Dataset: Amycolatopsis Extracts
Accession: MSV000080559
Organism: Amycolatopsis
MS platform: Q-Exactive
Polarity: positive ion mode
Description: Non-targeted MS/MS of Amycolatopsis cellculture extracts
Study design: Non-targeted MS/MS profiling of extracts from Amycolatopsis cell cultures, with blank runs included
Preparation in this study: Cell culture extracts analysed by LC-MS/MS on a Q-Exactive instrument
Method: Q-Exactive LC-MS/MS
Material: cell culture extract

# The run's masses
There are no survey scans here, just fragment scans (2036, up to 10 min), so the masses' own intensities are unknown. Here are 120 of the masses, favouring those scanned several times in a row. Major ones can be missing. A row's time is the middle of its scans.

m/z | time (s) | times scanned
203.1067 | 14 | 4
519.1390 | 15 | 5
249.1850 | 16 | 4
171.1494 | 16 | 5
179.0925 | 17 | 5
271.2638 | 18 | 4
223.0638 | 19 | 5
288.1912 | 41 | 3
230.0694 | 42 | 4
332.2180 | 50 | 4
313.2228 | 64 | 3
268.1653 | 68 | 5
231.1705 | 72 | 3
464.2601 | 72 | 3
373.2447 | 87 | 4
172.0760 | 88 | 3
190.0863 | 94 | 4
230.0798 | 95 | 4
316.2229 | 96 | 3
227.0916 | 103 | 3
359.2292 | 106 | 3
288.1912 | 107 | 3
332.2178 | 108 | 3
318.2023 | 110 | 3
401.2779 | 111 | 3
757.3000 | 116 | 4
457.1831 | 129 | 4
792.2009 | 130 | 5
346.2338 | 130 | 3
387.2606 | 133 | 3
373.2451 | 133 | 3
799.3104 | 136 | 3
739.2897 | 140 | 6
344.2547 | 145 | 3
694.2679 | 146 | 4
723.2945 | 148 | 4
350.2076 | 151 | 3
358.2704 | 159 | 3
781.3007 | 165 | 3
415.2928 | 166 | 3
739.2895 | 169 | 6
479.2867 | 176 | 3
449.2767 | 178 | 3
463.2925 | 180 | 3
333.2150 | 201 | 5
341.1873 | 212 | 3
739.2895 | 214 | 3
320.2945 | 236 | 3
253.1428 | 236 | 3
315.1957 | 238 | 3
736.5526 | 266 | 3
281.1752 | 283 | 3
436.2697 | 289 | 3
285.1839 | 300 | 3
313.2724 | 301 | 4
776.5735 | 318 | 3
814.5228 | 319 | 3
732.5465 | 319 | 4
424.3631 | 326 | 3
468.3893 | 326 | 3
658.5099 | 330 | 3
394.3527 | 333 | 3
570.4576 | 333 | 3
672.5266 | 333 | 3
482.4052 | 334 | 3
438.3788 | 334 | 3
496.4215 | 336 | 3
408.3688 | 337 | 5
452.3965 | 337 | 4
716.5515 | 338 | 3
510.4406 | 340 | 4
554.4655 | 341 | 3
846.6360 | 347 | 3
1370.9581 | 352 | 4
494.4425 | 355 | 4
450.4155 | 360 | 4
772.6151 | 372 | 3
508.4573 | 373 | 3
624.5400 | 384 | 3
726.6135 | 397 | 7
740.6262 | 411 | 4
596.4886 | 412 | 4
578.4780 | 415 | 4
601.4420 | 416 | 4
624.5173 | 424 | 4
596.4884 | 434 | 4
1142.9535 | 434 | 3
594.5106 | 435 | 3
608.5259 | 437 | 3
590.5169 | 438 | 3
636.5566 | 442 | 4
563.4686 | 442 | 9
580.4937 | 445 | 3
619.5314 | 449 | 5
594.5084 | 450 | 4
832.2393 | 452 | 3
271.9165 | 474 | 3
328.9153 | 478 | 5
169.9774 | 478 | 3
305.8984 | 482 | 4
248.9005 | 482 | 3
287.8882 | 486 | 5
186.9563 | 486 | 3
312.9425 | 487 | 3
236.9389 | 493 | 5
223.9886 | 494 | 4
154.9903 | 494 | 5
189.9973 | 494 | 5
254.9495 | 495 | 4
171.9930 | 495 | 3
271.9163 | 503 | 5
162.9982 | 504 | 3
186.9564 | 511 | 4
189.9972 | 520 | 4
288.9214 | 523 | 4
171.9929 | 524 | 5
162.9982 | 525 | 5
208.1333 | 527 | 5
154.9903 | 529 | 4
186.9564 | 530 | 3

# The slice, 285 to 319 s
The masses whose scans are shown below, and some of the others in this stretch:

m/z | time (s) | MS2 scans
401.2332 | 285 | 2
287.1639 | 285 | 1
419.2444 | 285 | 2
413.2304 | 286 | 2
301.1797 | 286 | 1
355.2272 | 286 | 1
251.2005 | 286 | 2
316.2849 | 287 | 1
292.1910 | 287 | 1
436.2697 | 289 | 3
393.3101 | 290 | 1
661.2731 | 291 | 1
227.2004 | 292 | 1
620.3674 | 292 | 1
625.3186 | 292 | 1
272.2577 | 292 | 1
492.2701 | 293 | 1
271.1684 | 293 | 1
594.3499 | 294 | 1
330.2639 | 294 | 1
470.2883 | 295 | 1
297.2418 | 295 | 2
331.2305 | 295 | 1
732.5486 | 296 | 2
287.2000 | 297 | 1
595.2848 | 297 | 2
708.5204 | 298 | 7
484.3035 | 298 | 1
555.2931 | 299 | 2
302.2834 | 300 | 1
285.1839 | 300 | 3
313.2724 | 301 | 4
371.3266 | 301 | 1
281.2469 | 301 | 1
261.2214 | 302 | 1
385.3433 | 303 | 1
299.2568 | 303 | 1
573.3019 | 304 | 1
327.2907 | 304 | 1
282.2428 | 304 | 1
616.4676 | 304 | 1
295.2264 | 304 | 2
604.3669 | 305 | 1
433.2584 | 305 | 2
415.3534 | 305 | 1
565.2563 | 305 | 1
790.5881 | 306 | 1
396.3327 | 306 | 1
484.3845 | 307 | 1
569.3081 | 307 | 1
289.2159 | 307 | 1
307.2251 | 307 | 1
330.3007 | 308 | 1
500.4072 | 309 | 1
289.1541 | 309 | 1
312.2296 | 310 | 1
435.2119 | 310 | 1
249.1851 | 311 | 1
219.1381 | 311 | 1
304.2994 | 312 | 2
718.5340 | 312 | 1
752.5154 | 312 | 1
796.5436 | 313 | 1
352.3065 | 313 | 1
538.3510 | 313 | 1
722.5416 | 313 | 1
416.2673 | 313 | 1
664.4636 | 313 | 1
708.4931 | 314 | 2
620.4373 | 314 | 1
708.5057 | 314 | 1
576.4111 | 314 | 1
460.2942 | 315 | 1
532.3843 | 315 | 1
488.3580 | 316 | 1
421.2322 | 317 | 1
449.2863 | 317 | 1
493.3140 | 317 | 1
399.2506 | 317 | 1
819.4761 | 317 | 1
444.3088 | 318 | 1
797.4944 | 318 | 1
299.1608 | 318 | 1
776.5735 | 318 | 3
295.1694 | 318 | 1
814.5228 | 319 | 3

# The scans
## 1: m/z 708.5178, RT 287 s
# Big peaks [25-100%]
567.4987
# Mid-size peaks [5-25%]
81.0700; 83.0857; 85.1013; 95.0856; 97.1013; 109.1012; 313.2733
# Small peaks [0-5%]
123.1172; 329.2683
Ion formula C37H75NO9P+; adduct and structure open. Likely class: Glycerophospholipids.
Fragment ions: 81.0700: C6H9+; 83.0857: C6H11+; 85.1013: C6H13+; 95.0856: C7H11+; 97.1013: C7H13+; 109.1012: C8H13+; 123.1172: C9H15+; 313.2733: C19H37O3+; 329.2683: C19H37O4+; 567.4987: C35H67O5+

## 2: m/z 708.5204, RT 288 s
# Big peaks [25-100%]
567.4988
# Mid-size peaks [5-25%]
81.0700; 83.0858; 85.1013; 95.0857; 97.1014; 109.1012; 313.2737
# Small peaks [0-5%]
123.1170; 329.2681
Ion formula C37H75NO9P+; adduct and structure open.
Fragment ions: 81.0700: C6H9+; 83.0858: C6H11+; 85.1013: C6H13+; 95.0857: C7H11+; 97.1014: C7H13+; 109.1012: C8H13+; 123.1170: C9H15+; 313.2737: C19H37O3+; 329.2681: C19H37O4+; 567.4988: C35H67O5+

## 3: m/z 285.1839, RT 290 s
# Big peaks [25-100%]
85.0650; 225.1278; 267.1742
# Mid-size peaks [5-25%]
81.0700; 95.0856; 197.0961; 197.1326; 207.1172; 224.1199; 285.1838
Ion formula C19H25O2+; adduct and structure open.
Fragment ions: 81.0700: C6H9+; 85.0650: C5H9O+; 95.0856: C7H11+; 197.0961: C14H13O+ (C5H12O lost); 197.1326: C15H17+ (C4H8O2 lost); 207.1172: C16H15+; 225.1278: C16H17O+ (C3H8O lost); 267.1742: C19H23O+ (H2O lost); 285.1838: C19H25O2+ (precursor)

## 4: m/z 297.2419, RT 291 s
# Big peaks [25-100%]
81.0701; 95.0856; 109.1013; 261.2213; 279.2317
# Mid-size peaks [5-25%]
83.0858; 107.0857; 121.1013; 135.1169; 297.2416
Ion formula C18H33O3+; adduct and structure open.
Fragment ions: 81.0701: C6H9+; 83.0858: C6H11+; 95.0856: C7H11+; 107.0857: C8H11+; 109.1013: C8H13+; 121.1013: C9H13+; 135.1169: C10H15+; 261.2213: C18H29O+ (2 H2O lost); 279.2317: C18H31O2+ (H2O lost); 297.2416: C18H33O3+ (precursor)

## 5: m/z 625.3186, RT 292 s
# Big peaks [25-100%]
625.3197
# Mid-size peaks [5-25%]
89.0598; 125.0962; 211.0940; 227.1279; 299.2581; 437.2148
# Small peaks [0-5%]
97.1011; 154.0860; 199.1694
Tentative composition C30H50NaO12+.
Fragment ions: 89.0598: C4H9O2+; 97.1011: C7H13+; 125.0962: C8H13O+; 199.1694: C12H23O2+; 211.0940: C9H16NaO4+; 227.1279: C12H19O4+; 299.2581: C18H35O3+; 437.2148: C21H34NaO8+; 625.3197: C30H50NaO12+ (precursor)

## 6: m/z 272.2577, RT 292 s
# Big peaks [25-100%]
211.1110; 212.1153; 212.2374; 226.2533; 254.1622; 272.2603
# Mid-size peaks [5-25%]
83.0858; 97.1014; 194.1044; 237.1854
Likely formula C16H33NO2 ([M+H]+, ion C16H34NO2+).

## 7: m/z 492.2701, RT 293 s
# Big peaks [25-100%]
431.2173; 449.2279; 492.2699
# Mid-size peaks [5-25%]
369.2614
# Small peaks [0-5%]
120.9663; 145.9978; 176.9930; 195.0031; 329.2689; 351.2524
Tentatively the lipid LPE 16:0;O (C21H44NO8P, [M+Na]+).
Fragment ions: 369.2614: C19H38NaO5+; 431.2173: C19H37NaO7P+ (C2H7NO lost); 449.2279: C19H39NaO8P+ (C2H5N lost); 492.2699: C21H44NNaO8P+ (precursor)

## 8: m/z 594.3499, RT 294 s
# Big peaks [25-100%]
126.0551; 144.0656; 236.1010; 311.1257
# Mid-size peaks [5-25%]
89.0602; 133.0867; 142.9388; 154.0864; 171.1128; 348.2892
Low-mass fragments fit 154.0864 C8H12NO2+, 144.0656 C6H10NO3+, 133.0867 C6H13O3+, 126.0551 C6H8NO2+, 89.0602 C4H9O2+. No confident formula. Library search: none.

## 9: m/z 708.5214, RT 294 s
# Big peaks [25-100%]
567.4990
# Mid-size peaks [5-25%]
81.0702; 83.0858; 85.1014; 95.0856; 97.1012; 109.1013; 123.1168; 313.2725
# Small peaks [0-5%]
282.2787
Ion formula C37H75NO9P+; adduct and structure open. Likely class: Glycerophospholipids.
Fragment ions: 81.0702: C6H9+; 83.0858: C6H11+; 85.1014: C6H13+; 95.0856: C7H11+; 97.1012: C7H13+; 109.1013: C8H13+; 123.1168: C9H15+; 313.2725: C19H37O3+; 567.4990: C35H67O5+

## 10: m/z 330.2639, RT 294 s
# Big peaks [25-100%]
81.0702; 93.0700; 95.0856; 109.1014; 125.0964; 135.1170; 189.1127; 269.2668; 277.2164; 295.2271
Likely formula C18H32O4 ([M+NH4]+, ion C18H36NO4+).
Fragment ions: 81.0702: C6H9+; 93.0700: C7H9+; 95.0856: C7H11+; 109.1014: C8H13+; 125.0964: C8H13O+; 135.1170: C10H15+; 189.1127: C9H17O4+; 277.2164: C18H29O2+ (2 H2O + NH3 lost); 295.2271: C18H31O3+ (H2O + NH3 lost)

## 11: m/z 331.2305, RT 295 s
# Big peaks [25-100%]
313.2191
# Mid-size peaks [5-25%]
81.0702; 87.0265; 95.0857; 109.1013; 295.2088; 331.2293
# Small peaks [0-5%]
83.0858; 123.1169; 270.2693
Likely formula C18H34O3S ([M+H]+, ion C18H35O3S+).
Fragment ions: 81.0702: C6H9+; 83.0858: C6H11+; 87.0265: C4H7S+; 95.0857: C7H11+; 109.1013: C8H13+; 295.2088: C18H31OS+ (2 H2O lost); 313.2191: C18H33O2S+ (H2O lost); 331.2293: C18H35O3S+ (precursor)
Structure candidates for C18H34O3S [M+H]+, most likely first: O=C(O)CCCCCCCC1CCC(CCCCCCO)S1 (in silico) 7%; 8-[3-[(2R)-2-hydroxyoctyl]thiiran-2-yl]octanoic acid, CCCCCCC(O)CC1SC1CCCCCCCC(=O)O 4%; none of these 89%

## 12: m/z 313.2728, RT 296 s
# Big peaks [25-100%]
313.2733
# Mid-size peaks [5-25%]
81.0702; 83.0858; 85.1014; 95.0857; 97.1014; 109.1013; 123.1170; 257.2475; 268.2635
Ion formula C19H37O3+; adduct and structure open.
Fragment ions: 81.0702: C6H9+; 83.0858: C6H11+; 85.1014: C6H13+; 95.0857: C7H11+; 97.1014: C7H13+; 109.1013: C8H13+; 123.1170: C9H15+; 257.2475: C16H33O2+ (C3H4O lost); 313.2733: C19H37O3+ (precursor)

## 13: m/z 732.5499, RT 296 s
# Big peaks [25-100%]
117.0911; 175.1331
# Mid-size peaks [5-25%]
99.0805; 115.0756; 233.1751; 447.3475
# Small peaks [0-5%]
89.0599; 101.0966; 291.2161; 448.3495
[M+NH4]+ of C36H74O13, probably PPG (12), CC(O)COC(C)COC(C)COC(C)COC(C)COC(C)COC(C)COC(C)COC(C)COC(C)COC(C)COC(C)CO. Likely class: Organooxygen compounds.
Fragment ions: 99.0805: C6H11O+; 101.0966: C6H13O+; 115.0756: C6H11O2+; 117.0911: C6H13O2+; 175.1331: C9H19O3+; 233.1751: C12H25O4+; 291.2161: C15H31O5+
Structure candidates for C36H74O13 [M+NH4]+, most likely first: PPG (12), CC(O)COC(C)COC(C)COC(C)COC(C)COC(C)COC(C)COC(C)COC(C)COC(C)COC(C)COC(C)CO 89%; none of these 11%

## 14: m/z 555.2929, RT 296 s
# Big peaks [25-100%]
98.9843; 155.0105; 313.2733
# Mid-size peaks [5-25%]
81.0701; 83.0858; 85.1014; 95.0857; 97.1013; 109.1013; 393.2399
Likely the lipid LPI 16:0 (C25H49O12P, [M+H-H2O]+).
Fragment ions: 81.0701: C6H9+; 83.0858: C6H11+; 85.1014: C6H13+; 95.0857: C7H11+; 97.1013: C7H13+; 98.9843: H4O4P+; 109.1013: C8H13+; 155.0105: C3H8O5P+; 313.2733: C19H37O3+; 393.2399: C19H38O6P+

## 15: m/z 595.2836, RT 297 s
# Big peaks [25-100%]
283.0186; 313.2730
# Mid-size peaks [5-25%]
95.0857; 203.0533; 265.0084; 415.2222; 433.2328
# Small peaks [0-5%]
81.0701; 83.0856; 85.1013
Likely the lipid LPI 16:0 (C25H49O12P, [M+Na]+).
Fragment ions: 81.0701: C6H9+; 83.0856: C6H11+; 85.1013: C6H13+; 95.0857: C7H11+; 203.0533: C6H12NaO6+; 265.0084: C6H11NaO8P+; 283.0186: C6H13NaO9P+; 313.2730: C19H37O3+; 415.2222: C19H37NaO6P+; 433.2328: C19H39NaO7P+

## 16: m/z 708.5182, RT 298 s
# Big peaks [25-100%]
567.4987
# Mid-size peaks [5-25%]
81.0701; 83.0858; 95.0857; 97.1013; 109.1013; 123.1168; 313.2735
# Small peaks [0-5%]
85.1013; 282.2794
Ion formula C37H75NO9P+; adduct and structure open. Likely class: Glycerophospholipids.
Fragment ions: 81.0701: C6H9+; 83.0858: C6H11+; 85.1013: C6H13+; 95.0857: C7H11+; 97.1013: C7H13+; 109.1013: C8H13+; 123.1168: C9H15+; 313.2735: C19H37O3+; 567.4987: C35H67O5+

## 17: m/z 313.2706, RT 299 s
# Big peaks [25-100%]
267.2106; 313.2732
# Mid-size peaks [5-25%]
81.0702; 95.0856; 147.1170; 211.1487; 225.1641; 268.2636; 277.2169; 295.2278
Low-mass fragments fit 95.0856 C7H11+, 81.0702 C6H9+. No confident formula. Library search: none.

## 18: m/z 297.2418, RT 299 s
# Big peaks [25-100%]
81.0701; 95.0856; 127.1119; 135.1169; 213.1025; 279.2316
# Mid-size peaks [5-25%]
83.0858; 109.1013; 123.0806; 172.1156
Ion formula C18H33O3+; adduct and structure open.
Fragment ions: 81.0701: C6H9+; 83.0858: C6H11+; 95.0856: C7H11+; 109.1013: C8H13+; 123.0806: C8H11O+; 127.1119: C8H15O+; 135.1169: C10H15+; 279.2316: C18H31O2+ (H2O lost)

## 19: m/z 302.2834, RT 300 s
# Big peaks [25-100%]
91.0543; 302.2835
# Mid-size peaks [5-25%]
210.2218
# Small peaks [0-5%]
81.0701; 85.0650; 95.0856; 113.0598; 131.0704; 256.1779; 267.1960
Tentative composition C21H36N+. A better scan would help confirm this.
Fragment ions: 91.0543: C7H7+; 210.2218: C14H28N+ (C7H8 lost); 302.2835: C21H36N+ (precursor)
Structure candidates for C21H36N [M]+, most likely first: C=CCCCCCCCCCC[N+](C)(C)Cc1ccccc1 (in silico) 16%; none of these 84%

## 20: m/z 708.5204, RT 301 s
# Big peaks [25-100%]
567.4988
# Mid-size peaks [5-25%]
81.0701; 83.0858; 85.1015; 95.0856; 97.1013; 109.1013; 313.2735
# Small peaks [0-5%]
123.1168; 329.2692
Ion formula C37H75NO9P+; adduct and structure open.
Fragment ions: 81.0701: C6H9+; 83.0858: C6H11+; 85.1015: C6H13+; 95.0856: C7H11+; 97.1013: C7H13+; 109.1013: C8H13+; 123.1168: C9H15+; 313.2735: C19H37O3+; 329.2692: C19H37O4+; 567.4988: C35H67O5+

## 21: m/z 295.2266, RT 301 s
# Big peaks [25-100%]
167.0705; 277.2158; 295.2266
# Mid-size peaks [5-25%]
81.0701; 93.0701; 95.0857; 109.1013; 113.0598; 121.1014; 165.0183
Ion formula C18H31O3+; adduct and structure open.
Fragment ions: 81.0701: C6H9+; 93.0701: C7H9+; 95.0857: C7H11+; 109.1013: C8H13+; 113.0598: C6H9O2+; 121.1014: C9H13+; 167.0705: C9H11O3+; 277.2158: C18H29O2+ (H2O lost); 295.2266: C18H31O3+ (precursor)

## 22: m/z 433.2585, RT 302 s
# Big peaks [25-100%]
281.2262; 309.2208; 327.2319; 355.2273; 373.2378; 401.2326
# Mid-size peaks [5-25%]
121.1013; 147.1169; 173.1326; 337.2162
Likely formula C25H36O6 ([M+H]+, ion C25H37O6+).
Fragment ions: 121.1013: C9H13+; 147.1169: C11H15+; 173.1326: C13H17+; 281.2262: C21H29+; 309.2208: C22H29O+; 327.2319: C22H31O2+; 337.2162: C23H29O2+; 355.2273: C23H31O3+ (C2H6O3 lost); 373.2378: C23H33O4+ (C2H4O2 lost); 401.2326: C24H33O5+ (CH4O lost)

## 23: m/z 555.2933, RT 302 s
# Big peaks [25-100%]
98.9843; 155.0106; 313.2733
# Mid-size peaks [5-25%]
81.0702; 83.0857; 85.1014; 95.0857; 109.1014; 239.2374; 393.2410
Likely the lipid LPI 16:0 (C25H49O12P, [M+H-H2O]+).
Fragment ions: 81.0702: C6H9+; 83.0857: C6H11+; 85.1014: C6H13+; 95.0857: C7H11+; 98.9843: H4O4P+; 109.1014: C8H13+; 155.0106: C3H8O5P+; 239.2374: C16H31O+; 313.2733: C19H37O3+; 393.2410: C19H38O6P+

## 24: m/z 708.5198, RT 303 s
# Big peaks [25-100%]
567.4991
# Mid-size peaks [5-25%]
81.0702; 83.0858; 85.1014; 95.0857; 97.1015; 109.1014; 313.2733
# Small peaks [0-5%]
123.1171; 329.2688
Ion formula C37H75NO9P+; adduct and structure open. Likely class: Glycerophospholipids.
Fragment ions: 81.0702: C6H9+; 83.0858: C6H11+; 85.1014: C6H13+; 95.0857: C7H11+; 97.1015: C7H13+; 109.1014: C8H13+; 123.1171: C9H15+; 313.2733: C19H37O3+; 329.2688: C19H37O4+; 567.4991: C35H67O5+

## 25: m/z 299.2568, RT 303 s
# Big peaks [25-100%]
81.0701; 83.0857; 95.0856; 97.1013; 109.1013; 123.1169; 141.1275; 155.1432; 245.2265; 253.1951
Likely formula C18H34O3 ([M+H]+, ion C18H35O3+).
Fragment ions: 81.0701: C6H9+; 83.0857: C6H11+; 95.0856: C7H11+; 97.1013: C7H13+; 109.1013: C8H13+; 123.1169: C9H15+; 141.1275: C9H17O+; 155.1432: C10H19O+; 245.2265: C18H29+ (3 H2O lost)
Structure candidates for C18H34O3 [M+H]+, most likely first: FA 18:1+1O, CCCCCCCCC1OC1CCCCCCCC(=O)O 31%; 10-Oxooctadecanoic acid, CCCCCCCCC(=O)CCCCCCCCC(=O)O 5%; 12-Oxooctadecanoic acid, CCCCCCC(=O)CCCCCCCCCCC(=O)O 4%; none of these 60%

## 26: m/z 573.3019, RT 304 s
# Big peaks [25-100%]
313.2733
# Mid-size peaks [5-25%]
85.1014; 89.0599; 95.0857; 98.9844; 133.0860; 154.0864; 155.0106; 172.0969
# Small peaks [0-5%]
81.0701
Appears at about the same time as scan 14, and the two masses fit one molecule, C25H49O12P, as [M+H-H2O]+ there and [M+H]+ here. Without that clue: Low-mass fragments fit 154.0864 C8H12NO2+, 95.0857 C7H11+, 89.0599 C4H9O2+, 85.1014 C6H13+. Commonly read as 89.0599 (polyethylene glycol unit), though other structures fit. No confident formula. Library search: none.

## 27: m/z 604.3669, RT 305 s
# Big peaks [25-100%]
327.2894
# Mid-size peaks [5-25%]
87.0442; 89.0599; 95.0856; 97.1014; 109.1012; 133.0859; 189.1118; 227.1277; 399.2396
Tentative composition C30H54NO11+.
Fragment ions: 87.0442: C4H7O2+; 89.0599: C4H9O2+; 95.0856: C7H11+; 97.1014: C7H13+; 109.1012: C8H13+; 133.0859: C6H13O3+; 189.1118: C9H17O4+; 227.1277: C12H19O4+; 327.2894: C20H39O3+; 399.2396: C21H35O7+

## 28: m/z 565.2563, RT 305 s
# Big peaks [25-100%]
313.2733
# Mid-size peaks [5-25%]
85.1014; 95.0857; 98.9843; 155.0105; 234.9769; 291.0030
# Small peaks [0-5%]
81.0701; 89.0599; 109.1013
Low-mass fragments fit 95.0857 C7H11+, 85.1014 C6H13+. No confident formula. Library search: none.

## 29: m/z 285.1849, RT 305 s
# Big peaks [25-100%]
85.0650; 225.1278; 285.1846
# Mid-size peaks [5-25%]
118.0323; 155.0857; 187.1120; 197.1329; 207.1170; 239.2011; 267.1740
Ion formula C19H25O2+; adduct and structure open.
Fragment ions: 85.0650: C5H9O+; 155.0857: C12H11+; 187.1120: C13H15O+ (C6H10O lost); 197.1329: C15H17+ (C4H8O2 lost); 207.1170: C16H15+; 225.1278: C16H17O+ (C3H8O lost); 267.1740: C19H23O+ (H2O lost); 285.1846: C19H25O2+ (precursor)

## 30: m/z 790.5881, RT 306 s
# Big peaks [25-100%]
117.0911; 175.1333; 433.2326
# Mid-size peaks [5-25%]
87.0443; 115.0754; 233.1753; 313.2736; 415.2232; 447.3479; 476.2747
Ion formula C39H84NO14+; adduct and structure open. Likely class: Organooxygen compounds.
Fragment ions: 87.0443: C4H7O2+; 115.0754: C6H11O2+; 117.0911: C6H13O2+; 175.1333: C9H19O3+; 233.1753: C12H25O4+; 313.2736: C19H37O3+; 433.2326: C20H35NO9+•

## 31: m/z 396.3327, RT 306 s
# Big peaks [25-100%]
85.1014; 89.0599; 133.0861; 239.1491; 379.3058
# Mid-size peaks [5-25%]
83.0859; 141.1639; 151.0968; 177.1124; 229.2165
[M+NH4]+ of C20H42O6; a weak lead is 2-[2-[2-[2-(2-decoxyethoxy)ethoxy]ethoxy]ethoxy]ethanol, CCCCCCCCCCOCCOCCOCCOCCOCCO or something close to it.
Fragment ions: 83.0859: C6H11+; 85.1014: C6H13+; 89.0599: C4H9O2+; 133.0861: C6H13O3+; 141.1639: C10H21+; 151.0968: C6H15O4+; 177.1124: C8H17O4+; 239.1491: C10H23O6+; 379.3058: C20H43O6+ (NH3 lost)

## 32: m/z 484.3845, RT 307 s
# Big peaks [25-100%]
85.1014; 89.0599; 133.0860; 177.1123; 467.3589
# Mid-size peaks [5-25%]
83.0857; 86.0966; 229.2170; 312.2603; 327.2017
[M+NH4]+ of C24H50O8; a weak lead is CCCCCCCCCCOCCOCCOCCOCCOCCOCCOCCO or something close to it. Likely class: Organooxygen compounds.
Fragment ions: 83.0857: C6H11+; 85.1014: C6H13+; 89.0599: C4H9O2+; 133.0860: C6H13O3+; 177.1123: C8H17O4+; 229.2170: C14H29O2+; 327.2017: C14H31O8+; 467.3589: C24H51O8+ (NH3 lost)

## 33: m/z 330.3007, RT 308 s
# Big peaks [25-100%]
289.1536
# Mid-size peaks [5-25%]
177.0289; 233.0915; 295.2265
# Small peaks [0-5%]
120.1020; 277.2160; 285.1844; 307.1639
Tentative composition C19H40NO3+. Much of the strong signal is not assigned to this ion.

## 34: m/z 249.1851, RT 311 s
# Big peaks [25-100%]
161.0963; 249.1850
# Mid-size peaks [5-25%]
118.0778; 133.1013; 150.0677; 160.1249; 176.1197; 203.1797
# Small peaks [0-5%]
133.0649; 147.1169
Tentative composition C16H25O2+.
Fragment ions: 133.0649: C9H9O+; 133.1013: C10H13+; 147.1169: C11H15+; 150.0677: C9H10O2+•; 161.0963: C11H13O+ (C5H12O lost); 176.1197: C12H16O+•; 203.1797: C15H23+ (CH2O2 lost); 249.1850: C16H25O2+ (precursor)

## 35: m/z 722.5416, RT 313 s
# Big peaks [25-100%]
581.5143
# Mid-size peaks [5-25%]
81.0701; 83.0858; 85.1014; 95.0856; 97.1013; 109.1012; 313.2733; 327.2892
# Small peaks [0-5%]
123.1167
Ranked ion formulas (unconfirmed): C38H76NO11+ 0.63. Assuming C38H76NO11+: assigned product ions: 581.5143 C36H69O5+, 327.2892 C20H39O3+, 313.2733 C19H37O3+, 123.1167 C9H15+, 109.1012 C8H13+, 97.1013 C7H13+, 95.0856 C7H11+, 85.1014 C6H13+, 83.0858 C6H11+, 81.0701 C6H9+. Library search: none.

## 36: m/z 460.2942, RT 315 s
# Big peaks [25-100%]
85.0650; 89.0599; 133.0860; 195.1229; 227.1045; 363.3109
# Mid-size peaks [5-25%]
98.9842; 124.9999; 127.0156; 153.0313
[M+NH4]+ of C20H42O8S; a weak lead is CCCCCCCCCCCCOCCOCCOCCOCCOS(=O)(=O)O or something close to it. Likely class: Organic sulfuric acids and derivatives. A better scan would help confirm this.
Fragment ions: 85.0650: C5H9O+; 89.0599: C4H9O2+; 133.0860: C6H13O3+; 195.1229: C8H19O5+; 363.3109: C20H43O5+ (H3NO3S lost)

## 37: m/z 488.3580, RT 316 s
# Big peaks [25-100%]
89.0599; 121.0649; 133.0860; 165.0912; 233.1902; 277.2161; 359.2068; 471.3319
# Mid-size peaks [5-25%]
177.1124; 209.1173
[M+NH4]+ of C26H46O7, probably CC(C)(C)CC(C)(C)c1ccc(OCCOCCOCCOCCOCCOCCO)cc1. Likely class: Benzene and substituted derivatives.
Fragment ions: 121.0649: C8H9O+; 165.0912: C10H13O2+; 209.1173: C12H17O3+; 233.1902: C16H25O+ from *CCOc1ccc(C(C)(C)CC(C)(C)C)cc1; 359.2068: C18H31O7+ from *c1ccc(OCCOCCOCCOCCOCCOCCO)cc1; 471.3319: C26H47O7+ (NH3 lost)
Structure candidates for C26H46O7 [M+NH4]+, most likely first: CC(C)(C)CC(C)(C)c1ccc(OCCOCCOCCOCCOCCOCCO)cc1 78%; none of these 22%

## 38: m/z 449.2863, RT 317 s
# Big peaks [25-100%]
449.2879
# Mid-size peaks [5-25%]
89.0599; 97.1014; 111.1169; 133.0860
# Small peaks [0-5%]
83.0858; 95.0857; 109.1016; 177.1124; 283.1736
Low-mass fragments fit 133.0860 C6H13O3+, 111.1169 C8H15+, 109.1016 C8H13+, 97.1014 C7H13+, 95.0857 C7H11+, 89.0599 C4H9O2+, 83.0858 C6H11+. Commonly read as 133.0860 (polyethylene glycol unit), 89.0599 (polyethylene glycol unit), though other structures fit. Ranked ion formulas (unconfirmed): C21H41N2O8+ 0.33. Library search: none.

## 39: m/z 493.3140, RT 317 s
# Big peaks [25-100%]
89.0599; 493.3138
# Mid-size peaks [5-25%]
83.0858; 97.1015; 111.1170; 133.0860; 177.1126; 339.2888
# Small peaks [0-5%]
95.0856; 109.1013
Comes out with scan 37, and together they fit one molecule, C26H46O7, as [M+NH4]+ there and [M+Na]+ here. [M+Na]+ of C26H46O7, probably CC(C)(C)CC(C)(C)c1ccc(OCCOCCOCCOCCOCCOCCO)cc1. Another ion of the same compound would help confirm this.
Fragment ions: 83.0858: C6H11+; 95.0856: C7H11+; 97.1015: C7H13+; 109.1013: C8H13+; 111.1170: C8H15+; 493.3138: C26H46NaO7+ (precursor)

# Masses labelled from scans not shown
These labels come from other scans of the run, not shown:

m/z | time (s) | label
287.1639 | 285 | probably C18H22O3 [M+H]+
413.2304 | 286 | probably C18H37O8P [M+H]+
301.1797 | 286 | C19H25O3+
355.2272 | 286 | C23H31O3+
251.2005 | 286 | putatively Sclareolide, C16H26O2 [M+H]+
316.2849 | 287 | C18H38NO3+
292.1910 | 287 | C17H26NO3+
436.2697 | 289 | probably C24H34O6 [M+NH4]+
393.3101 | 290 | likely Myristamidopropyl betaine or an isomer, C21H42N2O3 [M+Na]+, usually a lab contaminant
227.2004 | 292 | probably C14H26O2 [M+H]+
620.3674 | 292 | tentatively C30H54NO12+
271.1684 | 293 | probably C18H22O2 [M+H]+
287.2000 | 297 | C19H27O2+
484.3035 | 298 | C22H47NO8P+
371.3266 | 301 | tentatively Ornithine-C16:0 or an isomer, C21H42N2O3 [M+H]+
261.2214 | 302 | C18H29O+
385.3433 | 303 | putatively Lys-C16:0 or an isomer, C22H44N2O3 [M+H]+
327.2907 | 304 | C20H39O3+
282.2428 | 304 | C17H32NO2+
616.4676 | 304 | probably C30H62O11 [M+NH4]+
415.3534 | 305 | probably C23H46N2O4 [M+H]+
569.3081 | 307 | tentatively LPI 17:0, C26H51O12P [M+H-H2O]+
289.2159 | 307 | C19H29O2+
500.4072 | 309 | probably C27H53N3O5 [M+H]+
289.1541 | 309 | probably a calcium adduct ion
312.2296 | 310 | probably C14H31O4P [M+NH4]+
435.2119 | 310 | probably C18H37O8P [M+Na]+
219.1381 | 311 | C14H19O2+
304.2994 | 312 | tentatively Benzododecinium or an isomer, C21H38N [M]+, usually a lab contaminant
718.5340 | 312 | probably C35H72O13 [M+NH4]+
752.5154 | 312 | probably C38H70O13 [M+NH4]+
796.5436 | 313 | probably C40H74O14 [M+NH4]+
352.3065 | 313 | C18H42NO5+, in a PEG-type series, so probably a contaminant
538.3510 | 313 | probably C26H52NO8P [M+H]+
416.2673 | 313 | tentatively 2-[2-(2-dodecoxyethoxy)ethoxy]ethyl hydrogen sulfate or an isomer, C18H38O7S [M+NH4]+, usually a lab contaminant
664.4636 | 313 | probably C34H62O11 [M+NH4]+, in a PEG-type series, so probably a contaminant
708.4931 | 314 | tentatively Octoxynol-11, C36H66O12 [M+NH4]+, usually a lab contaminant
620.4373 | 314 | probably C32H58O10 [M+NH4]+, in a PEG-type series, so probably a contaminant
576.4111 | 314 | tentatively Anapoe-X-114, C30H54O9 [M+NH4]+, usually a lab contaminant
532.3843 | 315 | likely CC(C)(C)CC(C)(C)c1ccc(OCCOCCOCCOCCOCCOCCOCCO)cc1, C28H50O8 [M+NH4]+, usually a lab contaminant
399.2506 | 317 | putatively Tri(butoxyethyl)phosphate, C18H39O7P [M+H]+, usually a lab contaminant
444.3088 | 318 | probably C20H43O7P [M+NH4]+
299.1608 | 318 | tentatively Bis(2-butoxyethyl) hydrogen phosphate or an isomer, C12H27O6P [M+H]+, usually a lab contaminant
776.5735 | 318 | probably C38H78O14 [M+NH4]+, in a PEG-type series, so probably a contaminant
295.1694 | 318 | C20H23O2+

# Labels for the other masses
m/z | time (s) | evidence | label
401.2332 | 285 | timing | probably [M+H-H2O]+ of the molecule that gives 436.2697 (C24H34O6)
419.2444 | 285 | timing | probably [M+H]+ of the molecule that gives 436.2697 (C24H34O6)
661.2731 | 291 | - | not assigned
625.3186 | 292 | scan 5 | tentatively C30H50NaO12+
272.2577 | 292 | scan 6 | probably C16H33NO2 [M+H]+
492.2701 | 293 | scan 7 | tentatively LPE 16:0;O, C21H44NO8P [M+Na]+
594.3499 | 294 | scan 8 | not assigned
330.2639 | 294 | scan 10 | probably C18H32O4 [M+NH4]+
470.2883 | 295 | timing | probably [M+H]+ of the molecule that gives 492.2701 (tentatively LPE 16:0;O)
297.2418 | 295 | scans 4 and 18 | C18H33O3+
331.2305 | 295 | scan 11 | probably C18H34O3S [M+H]+
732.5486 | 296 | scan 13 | likely PPG (12), C36H74O13 [M+NH4]+, usually a lab contaminant
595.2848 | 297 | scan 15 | likely LPI 16:0, C25H49O12P [M+Na]+
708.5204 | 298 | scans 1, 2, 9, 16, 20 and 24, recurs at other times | C37H75NO9P+ (perhaps background, or a peak's tail)
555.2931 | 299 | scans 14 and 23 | likely LPI 16:0, C25H49O12P [M+H-H2O]+
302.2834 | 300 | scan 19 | tentatively C21H36N+
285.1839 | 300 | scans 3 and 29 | C19H25O2+
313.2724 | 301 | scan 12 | C19H37O3+
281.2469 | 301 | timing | probably [M+H-H2O]+ of the molecule that gives 299.2568 (C18H34O3)
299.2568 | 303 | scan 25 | probably C18H34O3 [M+H]+
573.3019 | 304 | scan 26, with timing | probably [M+H]+ of the molecule that gives 555.2931 (likely LPI 16:0)
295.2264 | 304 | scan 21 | C18H31O3+
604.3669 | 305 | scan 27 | tentatively C30H54NO11+
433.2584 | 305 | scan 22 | probably C25H36O6 [M+H]+
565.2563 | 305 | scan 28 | not assigned
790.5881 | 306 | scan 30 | C39H84NO14+
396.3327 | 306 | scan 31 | tentatively 2-[2-[2-[2-(2-decoxyethoxy)ethoxy]ethoxy]ethoxy]ethanol or an isomer, C20H42O6 [M+NH4]+, usually a lab contaminant
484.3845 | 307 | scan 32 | tentatively CCCCCCCCCCOCCOCCOCCOCCOCCOCCOCCO or an isomer, C24H50O8 [M+NH4]+, usually a lab contaminant
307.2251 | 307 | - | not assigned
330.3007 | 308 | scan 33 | tentatively C19H40NO3+ (the spectrum may be mixed)
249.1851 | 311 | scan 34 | tentatively C16H25O2+
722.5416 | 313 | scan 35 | not assigned
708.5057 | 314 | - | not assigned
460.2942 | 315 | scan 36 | tentatively CCCCCCCCCCCCOCCOCCOCCOCCOS(=O)(=O)O or an isomer, C20H42O8S [M+NH4]+, usually a lab contaminant
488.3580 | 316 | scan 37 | likely CC(C)(C)CC(C)(C)c1ccc(OCCOCCOCCOCCOCCOCCO)cc1, C26H46O7 [M+NH4]+, usually a lab contaminant
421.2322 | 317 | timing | probably [M+Na]+ of the molecule that gives 399.2506 (putatively Tri(butoxyethyl)phosphate), usually a lab contaminant
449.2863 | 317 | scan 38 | not assigned
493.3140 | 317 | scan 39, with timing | probably [M+Na]+ of the molecule that gives 488.3580 (C26H46O7), usually a lab contaminant
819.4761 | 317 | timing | probably [2M+Na]+ of the molecule that gives 399.2506 (putatively Tri(butoxyethyl)phosphate), usually a lab contaminant
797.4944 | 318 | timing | probably [2M+H]+ of the molecule that gives 399.2506 (putatively Tri(butoxyethyl)phosphate), usually a lab contaminant
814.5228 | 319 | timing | probably [2M+NH4]+ of the molecule that gives 399.2506 (putatively Tri(butoxyethyl)phosphate), usually a lab contaminant

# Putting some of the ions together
- At 289 s, 3 masses probably come from one molecule, C24H34O6: 436.2697 [M+NH4]+, 419.2444 [M+H]+ and 401.2332 [M+H-H2O]+.
- At 293 s, 2 masses probably come from one molecule, tentatively LPE 16:0;O (C21H44NO8P): 492.2701 [M+Na]+ and 470.2883 [M+H]+.
- At 299 s, 2 masses probably come from one molecule, likely LPI 16:0 (C25H49O12P): 555.2931 [M+H-H2O]+ and 573.3019 [M+H]+.
- At 303 s, 2 masses probably come from one molecule, C18H34O3: 299.2568 [M+H]+ and 281.2469 [M+H-H2O]+.
- At 316 s, 2 masses probably come from one molecule, likely CC(C)(C)CC(C)(C)c1ccc(OCCOCCOCCOCCOCCOCCO)cc1 (C26H46O7), usually a lab contaminant: 488.3580 [M+NH4]+ and 493.3140 [M+Na]+.
- At 317 s, 5 masses probably come from one molecule, putatively Tri(butoxyethyl)phosphate (C18H39O7P), usually a lab contaminant: 399.2506 [M+H]+, 421.2322 [M+Na]+, 797.4944 [2M+H]+, 819.4761 [2M+Na]+ and 814.5228 [2M+NH4]+.